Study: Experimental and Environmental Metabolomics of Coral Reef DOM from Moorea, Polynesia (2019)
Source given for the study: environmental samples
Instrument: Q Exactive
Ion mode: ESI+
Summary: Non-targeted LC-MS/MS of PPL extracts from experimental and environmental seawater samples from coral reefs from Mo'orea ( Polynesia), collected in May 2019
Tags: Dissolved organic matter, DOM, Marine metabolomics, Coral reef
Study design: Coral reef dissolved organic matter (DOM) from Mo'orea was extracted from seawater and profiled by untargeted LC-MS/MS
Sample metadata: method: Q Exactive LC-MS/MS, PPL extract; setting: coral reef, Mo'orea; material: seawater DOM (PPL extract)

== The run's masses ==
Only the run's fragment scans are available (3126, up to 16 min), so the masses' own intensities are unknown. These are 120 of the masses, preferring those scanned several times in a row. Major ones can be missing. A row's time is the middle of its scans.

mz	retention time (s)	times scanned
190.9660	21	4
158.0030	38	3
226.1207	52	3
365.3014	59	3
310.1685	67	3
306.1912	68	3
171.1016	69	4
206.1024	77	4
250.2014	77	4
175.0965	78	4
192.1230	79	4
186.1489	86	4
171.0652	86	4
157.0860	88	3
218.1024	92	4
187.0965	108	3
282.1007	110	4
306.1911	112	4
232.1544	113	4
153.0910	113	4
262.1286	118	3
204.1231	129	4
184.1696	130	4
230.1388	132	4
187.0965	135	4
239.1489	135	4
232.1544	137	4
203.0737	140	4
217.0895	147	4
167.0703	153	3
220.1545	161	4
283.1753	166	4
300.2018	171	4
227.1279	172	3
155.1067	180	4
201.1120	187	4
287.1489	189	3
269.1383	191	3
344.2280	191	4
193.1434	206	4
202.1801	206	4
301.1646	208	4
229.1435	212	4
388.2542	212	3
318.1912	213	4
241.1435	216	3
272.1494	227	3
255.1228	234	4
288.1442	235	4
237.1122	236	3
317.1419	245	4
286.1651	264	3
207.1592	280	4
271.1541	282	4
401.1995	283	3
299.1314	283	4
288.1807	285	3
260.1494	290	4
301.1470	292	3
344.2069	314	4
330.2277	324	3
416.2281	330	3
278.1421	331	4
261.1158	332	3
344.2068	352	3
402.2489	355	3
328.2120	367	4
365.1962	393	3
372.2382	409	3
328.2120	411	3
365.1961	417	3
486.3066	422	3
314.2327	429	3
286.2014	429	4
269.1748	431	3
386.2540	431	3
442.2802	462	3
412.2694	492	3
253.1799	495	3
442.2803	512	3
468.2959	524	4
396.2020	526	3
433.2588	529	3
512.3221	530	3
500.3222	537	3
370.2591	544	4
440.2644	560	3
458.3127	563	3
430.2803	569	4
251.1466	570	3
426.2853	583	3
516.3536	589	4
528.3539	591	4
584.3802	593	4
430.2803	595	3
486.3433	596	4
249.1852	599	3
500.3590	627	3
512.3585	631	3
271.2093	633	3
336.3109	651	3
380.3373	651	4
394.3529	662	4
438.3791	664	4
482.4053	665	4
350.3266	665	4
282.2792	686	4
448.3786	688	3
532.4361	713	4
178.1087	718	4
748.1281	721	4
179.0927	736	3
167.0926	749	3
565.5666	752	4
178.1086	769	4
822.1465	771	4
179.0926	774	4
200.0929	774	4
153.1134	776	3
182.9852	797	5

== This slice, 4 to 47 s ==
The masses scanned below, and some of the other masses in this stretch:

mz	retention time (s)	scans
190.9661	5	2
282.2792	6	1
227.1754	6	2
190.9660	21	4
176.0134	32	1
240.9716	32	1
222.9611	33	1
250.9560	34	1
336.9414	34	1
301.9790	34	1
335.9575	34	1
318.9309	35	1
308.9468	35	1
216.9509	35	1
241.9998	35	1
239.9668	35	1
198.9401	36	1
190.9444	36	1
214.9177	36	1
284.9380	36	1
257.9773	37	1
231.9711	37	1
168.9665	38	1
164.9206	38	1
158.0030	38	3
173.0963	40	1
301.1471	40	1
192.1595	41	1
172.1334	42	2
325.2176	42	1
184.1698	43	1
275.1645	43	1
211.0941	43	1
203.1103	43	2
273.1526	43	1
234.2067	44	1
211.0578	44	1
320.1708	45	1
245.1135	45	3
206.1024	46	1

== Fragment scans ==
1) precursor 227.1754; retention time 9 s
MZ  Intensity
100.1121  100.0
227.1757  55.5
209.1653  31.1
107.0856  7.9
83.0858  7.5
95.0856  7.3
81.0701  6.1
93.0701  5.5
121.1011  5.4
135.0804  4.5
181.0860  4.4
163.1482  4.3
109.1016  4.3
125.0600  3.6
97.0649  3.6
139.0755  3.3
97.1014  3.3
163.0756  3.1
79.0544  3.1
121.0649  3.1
The ion is C12H23N2O2+. Estimated probability 0.99.
Annotated peaks:
m/z 81.0701 C6H9+ (C6H14N2O2 lost)
m/z 83.0858 C6H11+ (C6H12N2O2 lost)
m/z 93.0701 C7H9+ (C5H14N2O2 lost)
m/z 95.0856 C7H11+ (C5H12N2O2 lost)
m/z 100.1121 C6H14N+ (C6H9NO2 lost)
m/z 107.0856 C8H11+ (C4H12N2O2 lost)
m/z 109.1016 C8H13+ (C4H10N2O2 lost)
m/z 209.1653 C12H21N2O+ (H2O lost)
m/z 227.1757 precursor

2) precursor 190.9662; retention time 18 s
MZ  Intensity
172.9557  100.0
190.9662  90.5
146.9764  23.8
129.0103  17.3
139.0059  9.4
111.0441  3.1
Likely formula C7H4Cl2O2 ([M+H]+, ion C7H5Cl2O2+). Estimated probability 1.00. Likely class: Benzene and substituted derivatives.
Candidates for C7H4Cl2O2 [M+H]+, with the chance of each:
2,4-Dichlorobenzoic acid, O=C(O)c1ccc(Cl)cc1Cl, p=0.30
2,6-dichlorobenzoic acid, O=C(O)c1c(Cl)cccc1Cl, p=0.10
2,5-dichlorobenzoic acid, O=C(O)c1cc(Cl)ccc1Cl, p=0.09
3,4-dichlorobenzoic acid, O=C(O)c1ccc(Cl)c(Cl)c1, p=0.05
2,3-dichlorobenzoic acid, O=C(O)c1cccc(Cl)c1Cl, p=0.05
other, p=0.41
Annotated peaks:
m/z 146.9764 C6H5Cl2+ (CO2 lost)
m/z 172.9557 C7H3Cl2O+ (H2O lost)
m/z 190.9662 precursor

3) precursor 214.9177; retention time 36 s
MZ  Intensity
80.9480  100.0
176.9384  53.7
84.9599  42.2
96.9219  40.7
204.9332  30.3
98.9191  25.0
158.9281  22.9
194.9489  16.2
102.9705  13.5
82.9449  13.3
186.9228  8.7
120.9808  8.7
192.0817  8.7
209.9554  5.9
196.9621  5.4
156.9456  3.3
Reads as inorganic or metal-containing ion. Estimated probability 0.80.

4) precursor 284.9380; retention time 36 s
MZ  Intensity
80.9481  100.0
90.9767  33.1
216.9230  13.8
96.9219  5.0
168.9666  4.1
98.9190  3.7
Reads as inorganic or metal-containing ion. Estimated probability 0.80.

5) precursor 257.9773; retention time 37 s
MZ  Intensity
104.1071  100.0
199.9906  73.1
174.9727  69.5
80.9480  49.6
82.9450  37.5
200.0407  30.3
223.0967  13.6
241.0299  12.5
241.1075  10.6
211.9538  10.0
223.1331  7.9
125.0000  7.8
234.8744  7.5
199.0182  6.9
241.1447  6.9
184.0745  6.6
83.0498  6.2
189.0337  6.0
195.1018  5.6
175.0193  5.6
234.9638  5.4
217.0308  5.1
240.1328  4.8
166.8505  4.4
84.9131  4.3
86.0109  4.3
Reads as inorganic or metal-containing ion. This scan alone may not settle the call. Estimated probability 0.78.

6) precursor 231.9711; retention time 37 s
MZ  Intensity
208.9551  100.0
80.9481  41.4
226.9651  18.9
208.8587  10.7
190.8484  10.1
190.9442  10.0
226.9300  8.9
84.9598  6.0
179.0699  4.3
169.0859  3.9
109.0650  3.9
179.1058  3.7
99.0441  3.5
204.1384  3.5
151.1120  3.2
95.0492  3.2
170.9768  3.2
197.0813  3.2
Reads as inorganic or metal-containing ion. Estimated probability 0.80.

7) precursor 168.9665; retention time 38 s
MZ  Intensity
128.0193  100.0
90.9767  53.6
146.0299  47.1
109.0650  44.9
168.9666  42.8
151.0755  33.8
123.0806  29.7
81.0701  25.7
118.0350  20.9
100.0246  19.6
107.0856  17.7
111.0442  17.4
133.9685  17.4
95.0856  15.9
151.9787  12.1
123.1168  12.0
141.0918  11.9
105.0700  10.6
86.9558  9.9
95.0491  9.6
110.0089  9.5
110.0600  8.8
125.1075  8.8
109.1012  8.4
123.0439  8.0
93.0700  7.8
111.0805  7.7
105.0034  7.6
Unknown.

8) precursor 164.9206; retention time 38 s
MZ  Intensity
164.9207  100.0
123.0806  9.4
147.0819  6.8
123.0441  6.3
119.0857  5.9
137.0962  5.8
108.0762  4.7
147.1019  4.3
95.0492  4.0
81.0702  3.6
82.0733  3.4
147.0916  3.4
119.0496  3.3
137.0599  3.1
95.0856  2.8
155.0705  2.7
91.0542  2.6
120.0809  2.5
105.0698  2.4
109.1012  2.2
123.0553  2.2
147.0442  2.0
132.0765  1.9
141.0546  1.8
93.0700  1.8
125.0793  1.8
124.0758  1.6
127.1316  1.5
No confident match or formula.

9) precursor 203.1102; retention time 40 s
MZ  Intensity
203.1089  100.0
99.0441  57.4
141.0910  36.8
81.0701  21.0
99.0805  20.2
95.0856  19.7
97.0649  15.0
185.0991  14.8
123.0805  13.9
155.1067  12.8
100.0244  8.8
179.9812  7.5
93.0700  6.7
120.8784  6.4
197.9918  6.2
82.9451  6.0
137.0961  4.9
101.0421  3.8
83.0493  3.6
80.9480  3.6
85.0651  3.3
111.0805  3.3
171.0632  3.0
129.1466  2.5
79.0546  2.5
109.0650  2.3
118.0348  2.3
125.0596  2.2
The ion is C10H19O2S+. Estimated probability 0.91.
Annotated peaks:
m/z 79.0546 C6H7+
m/z 81.0701 C6H9+ (C4H10O2S lost)
m/z 83.0493 C5H7O+ (C5H12OS lost)
m/z 85.0651 C5H9O+ (C5H10OS lost)
m/z 93.0700 C7H9+
m/z 95.0856 C7H11+ (C3H8O2S lost)
m/z 97.0649 C6H9O+ (C4H10OS lost)
m/z 99.0441 C5H7O2+ (C5H12S lost)
m/z 99.0805 C6H11O+ (C4H8OS lost)
m/z 101.0421 C5H9S+ (C5H10O2 lost)
m/z 109.0650 C7H9O+
m/z 111.0805 C7H11O+ (C3H8OS lost)
m/z 137.0961 C9H13O+
m/z 141.0910 C8H13O2+ (C2H6S lost)
m/z 155.1067 C9H15O2+ (CH4S lost)
m/z 185.0991 C10H17OS+ (H2O lost)
m/z 203.1089 precursor

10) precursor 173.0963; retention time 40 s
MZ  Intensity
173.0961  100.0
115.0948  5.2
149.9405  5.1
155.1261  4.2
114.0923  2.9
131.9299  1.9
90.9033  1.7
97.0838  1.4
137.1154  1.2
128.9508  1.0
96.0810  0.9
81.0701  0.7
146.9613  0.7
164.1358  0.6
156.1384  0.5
The ion is C12H13O+. Another ion of the same compound would help confirm this.

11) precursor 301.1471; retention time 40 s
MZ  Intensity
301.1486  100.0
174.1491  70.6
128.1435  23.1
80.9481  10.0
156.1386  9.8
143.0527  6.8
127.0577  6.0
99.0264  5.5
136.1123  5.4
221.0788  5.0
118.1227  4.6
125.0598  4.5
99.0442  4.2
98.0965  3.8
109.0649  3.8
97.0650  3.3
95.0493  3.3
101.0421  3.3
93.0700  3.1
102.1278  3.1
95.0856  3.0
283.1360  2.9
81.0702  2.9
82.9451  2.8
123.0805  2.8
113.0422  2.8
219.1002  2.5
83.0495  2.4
Low-mass fragments fit 136.1123 C9H14N+, 118.1227 C6H16NO+, 109.0649 C7H9O+, 99.0442 C5H7O2+, 98.0965 C6H12N+.

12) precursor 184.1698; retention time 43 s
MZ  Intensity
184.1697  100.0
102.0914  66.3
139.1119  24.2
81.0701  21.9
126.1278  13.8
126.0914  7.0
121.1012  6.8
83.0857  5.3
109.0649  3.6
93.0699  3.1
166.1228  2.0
Likely formula C11H21NO ([M+H]+, ion C11H22NO+). Estimated probability 0.83.
Annotated peaks:
m/z 81.0701 C6H9+ (C5H13NO lost)
m/z 83.0857 C6H11+ (C5H11NO lost)
m/z 93.0699 C7H9+
m/z 102.0914 C5H12NO+ (C6H10 lost)
m/z 126.0914 C7H12NO+ (C4H10 lost)
m/z 126.1278 C8H16N+ (C3H6O lost)
m/z 139.1119 C9H15O+ (C2H7N lost)
m/z 184.1697 precursor

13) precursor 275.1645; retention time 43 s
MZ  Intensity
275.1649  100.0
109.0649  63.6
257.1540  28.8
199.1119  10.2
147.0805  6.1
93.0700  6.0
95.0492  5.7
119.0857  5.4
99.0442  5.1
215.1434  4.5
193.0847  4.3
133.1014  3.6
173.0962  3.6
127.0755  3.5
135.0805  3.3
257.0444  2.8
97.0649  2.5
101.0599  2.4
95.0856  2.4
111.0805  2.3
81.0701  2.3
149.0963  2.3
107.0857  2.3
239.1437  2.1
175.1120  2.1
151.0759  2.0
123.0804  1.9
The ion is C17H23O3+. Estimated probability 1.00.
Annotated peaks:
m/z 93.0700 C7H9+ (C10H14O3 lost)
m/z 95.0492 C6H7O+ (C11H16O2 lost)
m/z 99.0442 C5H7O2+ (C12H16O lost)
m/z 109.0649 C7H9O+ (C10H14O2 lost)
m/z 119.0857 C9H11+ (C8H12O3 lost)
m/z 147.0805 C10H11O+ (C7H12O2 lost)
m/z 173.0962 C12H13O+ (C5H10O2 lost)
m/z 199.1119 C14H15O+ (C3H8O2 lost)
m/z 215.1434 C15H19O+ (C2H4O2 lost)
m/z 257.1540 C17H21O2+ (H2O lost)
m/z 275.1649 precursor

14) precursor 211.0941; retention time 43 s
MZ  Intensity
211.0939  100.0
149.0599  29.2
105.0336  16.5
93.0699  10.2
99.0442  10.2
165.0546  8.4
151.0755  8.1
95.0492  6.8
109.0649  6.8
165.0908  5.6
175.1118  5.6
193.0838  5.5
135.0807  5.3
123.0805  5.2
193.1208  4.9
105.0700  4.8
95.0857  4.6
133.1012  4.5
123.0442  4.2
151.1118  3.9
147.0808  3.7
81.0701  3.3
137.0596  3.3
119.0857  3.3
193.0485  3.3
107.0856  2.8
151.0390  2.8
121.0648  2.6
Likely formula C9H16O4 ([M+Na]+, ion C9H16NaO4+). Another ion of the same compound would help confirm this. Estimated probability 0.72.
Annotated peaks:
m/z 81.0701 C6H9+ (C3H7NaO4 lost)
m/z 93.0699 C7H9+
m/z 95.0492 C6H7O+
m/z 95.0857 C7H11+ (C2H5NaO4 lost)
m/z 99.0442 C5H7O2+ (C4H9NaO2 lost)
m/z 105.0336 C7H5O+
m/z 105.0700 C8H9+
m/z 107.0856 C8H11+
m/z 109.0649 C7H9O+
m/z 119.0857 C9H11+
m/z 121.0648 C8H9O+
m/z 123.0442 C7H7O2+
m/z 137.0596 C8H9O2+
m/z 151.0755 C9H11O2+
m/z 193.0838 C9H14NaO3+ (H2O lost)
m/z 211.0939 precursor

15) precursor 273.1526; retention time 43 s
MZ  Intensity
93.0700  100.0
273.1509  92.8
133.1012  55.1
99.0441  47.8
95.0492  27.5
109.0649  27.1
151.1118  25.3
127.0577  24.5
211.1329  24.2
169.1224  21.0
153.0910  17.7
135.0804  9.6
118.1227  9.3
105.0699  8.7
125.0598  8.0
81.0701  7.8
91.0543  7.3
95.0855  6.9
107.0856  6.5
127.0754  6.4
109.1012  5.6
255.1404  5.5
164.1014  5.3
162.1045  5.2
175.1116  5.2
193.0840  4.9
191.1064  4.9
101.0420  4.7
Ion formula probably C14H25O3S+. Estimated probability 0.76.
Annotated peaks:
m/z 81.0701 C6H9+ (C8H16O3S lost)
m/z 91.0543 C7H7+
m/z 93.0700 C7H9+ (C7H16O3S lost)
m/z 95.0492 C6H7O+ (C8H18O2S lost)
m/z 95.0855 C7H11+ (C7H14O3S lost)
m/z 99.0441 C5H7O2+ (C9H18OS lost)
m/z 101.0420 C5H9S+ (C9H16O3 lost)
m/z 105.0699 C8H9+
m/z 107.0856 C8H11+ (C6H14O3S lost)
m/z 109.0649 C7H9O+ (C7H16O2S lost)
m/z 109.1012 C8H13+ (C6H12O3S lost)
m/z 127.0577 C7H11S+ (C7H14O3 lost)
m/z 151.1118 C10H15O+ (C4H10O2S lost)
m/z 169.1224 C10H17O2+ (C4H8OS lost)
m/z 175.1116 C12H15O+
m/z 191.1064 C12H15O2+
m/z 211.1329 C12H19O3+ (C2H6S lost)
m/z 273.1509 precursor

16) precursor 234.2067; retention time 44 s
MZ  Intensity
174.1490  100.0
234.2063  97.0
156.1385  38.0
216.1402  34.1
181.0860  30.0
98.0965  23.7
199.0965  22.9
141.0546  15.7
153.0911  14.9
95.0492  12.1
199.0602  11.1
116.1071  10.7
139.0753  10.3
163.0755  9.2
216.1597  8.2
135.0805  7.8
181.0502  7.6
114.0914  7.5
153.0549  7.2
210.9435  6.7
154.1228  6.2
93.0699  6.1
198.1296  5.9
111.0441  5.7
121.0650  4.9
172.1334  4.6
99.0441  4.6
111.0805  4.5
Likely formula C12H27NO3 ([M+H]+, ion C12H28NO3+). This scan alone may not settle the call. Estimated probability 0.91.
Annotated peaks:
m/z 93.0699 C7H9+
m/z 95.0492 C6H7O+
m/z 98.0965 C6H12N+
m/z 99.0441 C5H7O2+
m/z 111.0805 C7H11O+
m/z 114.0914 C6H12NO+
m/z 116.1071 C6H14NO+ (C6H14O2 lost)
m/z 154.1228 C9H16NO+
m/z 156.1385 C9H18NO+
m/z 172.1334 C9H18NO2+
m/z 174.1490 C9H20NO2+ (C3H8O lost)
m/z 234.2063 precursor

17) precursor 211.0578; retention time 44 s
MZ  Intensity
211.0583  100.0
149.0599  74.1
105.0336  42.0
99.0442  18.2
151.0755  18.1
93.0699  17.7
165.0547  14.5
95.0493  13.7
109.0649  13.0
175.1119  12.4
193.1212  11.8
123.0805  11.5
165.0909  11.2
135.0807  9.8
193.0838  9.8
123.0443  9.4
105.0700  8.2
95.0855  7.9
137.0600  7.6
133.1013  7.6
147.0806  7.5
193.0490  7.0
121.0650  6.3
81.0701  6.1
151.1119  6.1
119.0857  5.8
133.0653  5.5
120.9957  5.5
The ion is C8H12NaO5+. Another ion of the same compound would help confirm this.

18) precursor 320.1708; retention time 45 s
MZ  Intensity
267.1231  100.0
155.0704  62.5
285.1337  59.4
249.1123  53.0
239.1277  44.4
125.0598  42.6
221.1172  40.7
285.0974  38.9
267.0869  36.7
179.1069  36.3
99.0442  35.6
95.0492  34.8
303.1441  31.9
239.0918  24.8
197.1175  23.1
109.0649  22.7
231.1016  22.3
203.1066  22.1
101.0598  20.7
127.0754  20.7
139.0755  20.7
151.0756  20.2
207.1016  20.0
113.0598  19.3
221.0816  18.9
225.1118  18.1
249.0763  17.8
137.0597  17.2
Likely formula C14H22O7 ([M+NH4]+, ion C14H26NO7+). Estimated probability 0.96.
Annotated peaks:
m/z 95.0492 C6H7O+
m/z 99.0442 C5H7O2+
m/z 101.0598 C5H9O2+
m/z 109.0649 C7H9O+
m/z 113.0598 C6H9O2+
m/z 137.0597 C8H9O2+
m/z 151.0756 C9H11O2+
m/z 155.0704 C8H11O3+ (C6H15NO4 lost)
m/z 179.1069 C11H15O2+
m/z 197.1175 C11H17O3+ (C3H9NO4 lost)
m/z 203.1066 C13H15O2+
m/z 207.1016 C12H15O3+
m/z 221.0816 C12H13O4+
m/z 221.1172 C13H17O3+
m/z 225.1118 C12H17O4+
m/z 231.1016 C14H15O3+
m/z 239.0918 C12H15O5+
m/z 239.1277 C13H19O4+
m/z 249.1123 C14H17O4+
m/z 267.1231 C14H19O5+ (2 H2O + NH3 lost)
m/z 285.1337 C14H21O6+ (H2O + NH3 lost)
m/z 303.1441 C14H23O7+ (NH3 lost)

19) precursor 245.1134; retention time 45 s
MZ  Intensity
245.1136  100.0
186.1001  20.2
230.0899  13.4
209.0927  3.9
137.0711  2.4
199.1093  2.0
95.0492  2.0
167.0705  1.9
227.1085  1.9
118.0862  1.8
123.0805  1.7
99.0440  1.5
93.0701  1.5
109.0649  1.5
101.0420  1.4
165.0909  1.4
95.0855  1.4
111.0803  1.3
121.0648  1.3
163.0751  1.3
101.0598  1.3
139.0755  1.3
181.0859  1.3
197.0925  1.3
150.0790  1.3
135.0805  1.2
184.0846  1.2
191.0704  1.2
C10H16N2O5, seen as [M+H]+; assigned to palythine, COC1C(=N)CC(O)(CO)CC1=NCC(=O)O. Estimated probability 1.00. Likely class: Carboxylic acids and derivatives.
Candidates for C10H16N2O5 [M+H]+, with the chance of each:
palythine, COC1C(=N)CC(O)(CO)CC1=NCC(=O)O, p=1.00
other, p=0.00
Annotated peaks:
m/z 93.0701 C7H9+ (C3H8N2O5 lost)
m/z 95.0492 C6H7O+ (C4H10N2O4 lost)
m/z 95.0855 C7H11+ (C3H6N2O5 lost)
m/z 99.0440 C5H7O2+ (C5H10N2O3 lost)
m/z 101.0598 C5H9O2+ (C5H8N2O3 lost)
m/z 109.0649 C7H9O+ (C3H8N2O4 lost)
m/z 111.0803 C7H11O+ (C3H6N2O4 lost)
m/z 118.0862 C5H12NO2+ (C5H5NO3 lost)
m/z 121.0648 C8H9O+ (C2H8N2O4 lost)
m/z 137.0711 C7H9N2O+ (C3H8O4 lost)
m/z 167.0705 C9H11O3+ (CH6N2O2 lost)
m/z 197.0925 C9H13N2O3+ (CH4O2 lost)
m/z 209.0927 C10H13N2O3+ (2 H2O lost)
m/z 230.0899 C9H14N2O5+•
m/z 245.1136 precursor

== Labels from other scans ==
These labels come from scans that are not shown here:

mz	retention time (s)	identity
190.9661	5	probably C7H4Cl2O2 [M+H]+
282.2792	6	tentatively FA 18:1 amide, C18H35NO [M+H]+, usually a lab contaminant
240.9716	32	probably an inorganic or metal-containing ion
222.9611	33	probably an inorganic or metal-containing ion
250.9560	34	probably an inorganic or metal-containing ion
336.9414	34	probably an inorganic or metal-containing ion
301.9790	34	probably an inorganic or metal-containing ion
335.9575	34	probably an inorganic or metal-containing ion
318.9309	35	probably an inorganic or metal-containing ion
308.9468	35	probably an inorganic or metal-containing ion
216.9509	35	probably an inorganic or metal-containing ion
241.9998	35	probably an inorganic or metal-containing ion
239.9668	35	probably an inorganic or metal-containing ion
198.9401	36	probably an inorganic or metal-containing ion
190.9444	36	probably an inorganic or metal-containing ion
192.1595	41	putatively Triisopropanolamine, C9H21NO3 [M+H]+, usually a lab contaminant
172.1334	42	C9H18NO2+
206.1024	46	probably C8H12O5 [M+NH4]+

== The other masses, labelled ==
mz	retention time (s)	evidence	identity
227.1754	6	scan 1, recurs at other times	C12H23N2O2+ (perhaps background, or a peak's tail)
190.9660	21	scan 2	probably C7H4Cl2O2 [M+H]+
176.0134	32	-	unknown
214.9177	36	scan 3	probably an inorganic or metal-containing ion
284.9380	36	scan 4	probably an inorganic or metal-containing ion
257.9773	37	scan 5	probably an inorganic or metal-containing ion
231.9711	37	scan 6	probably an inorganic or metal-containing ion
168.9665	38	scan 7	unknown
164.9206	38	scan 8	unknown
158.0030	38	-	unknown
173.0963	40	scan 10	probably C12H13O+
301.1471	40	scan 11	unknown
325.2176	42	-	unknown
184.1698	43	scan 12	probably C11H21NO [M+H]+
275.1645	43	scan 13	C17H23O3+
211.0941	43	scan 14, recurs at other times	probably C9H16O4 [M+Na]+ (perhaps background, or a peak's tail)
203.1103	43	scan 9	C10H19O2S+
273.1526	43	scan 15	tentatively C14H25O3S+
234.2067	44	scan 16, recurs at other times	probably C12H27NO3 [M+H]+ (perhaps background, or a peak's tail)
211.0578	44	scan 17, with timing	probably [M+Na]+ of the molecule that gives 206.1024 (C8H12O5)
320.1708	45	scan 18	probably C14H22O7 [M+NH4]+
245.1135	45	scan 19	palythine, C10H16N2O5 [M+H]+

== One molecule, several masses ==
- At 46 s, 2 masses probably come from one molecule, C8H12O5: 206.1024 [M+NH4]+ and 211.0578 [M+Na]+.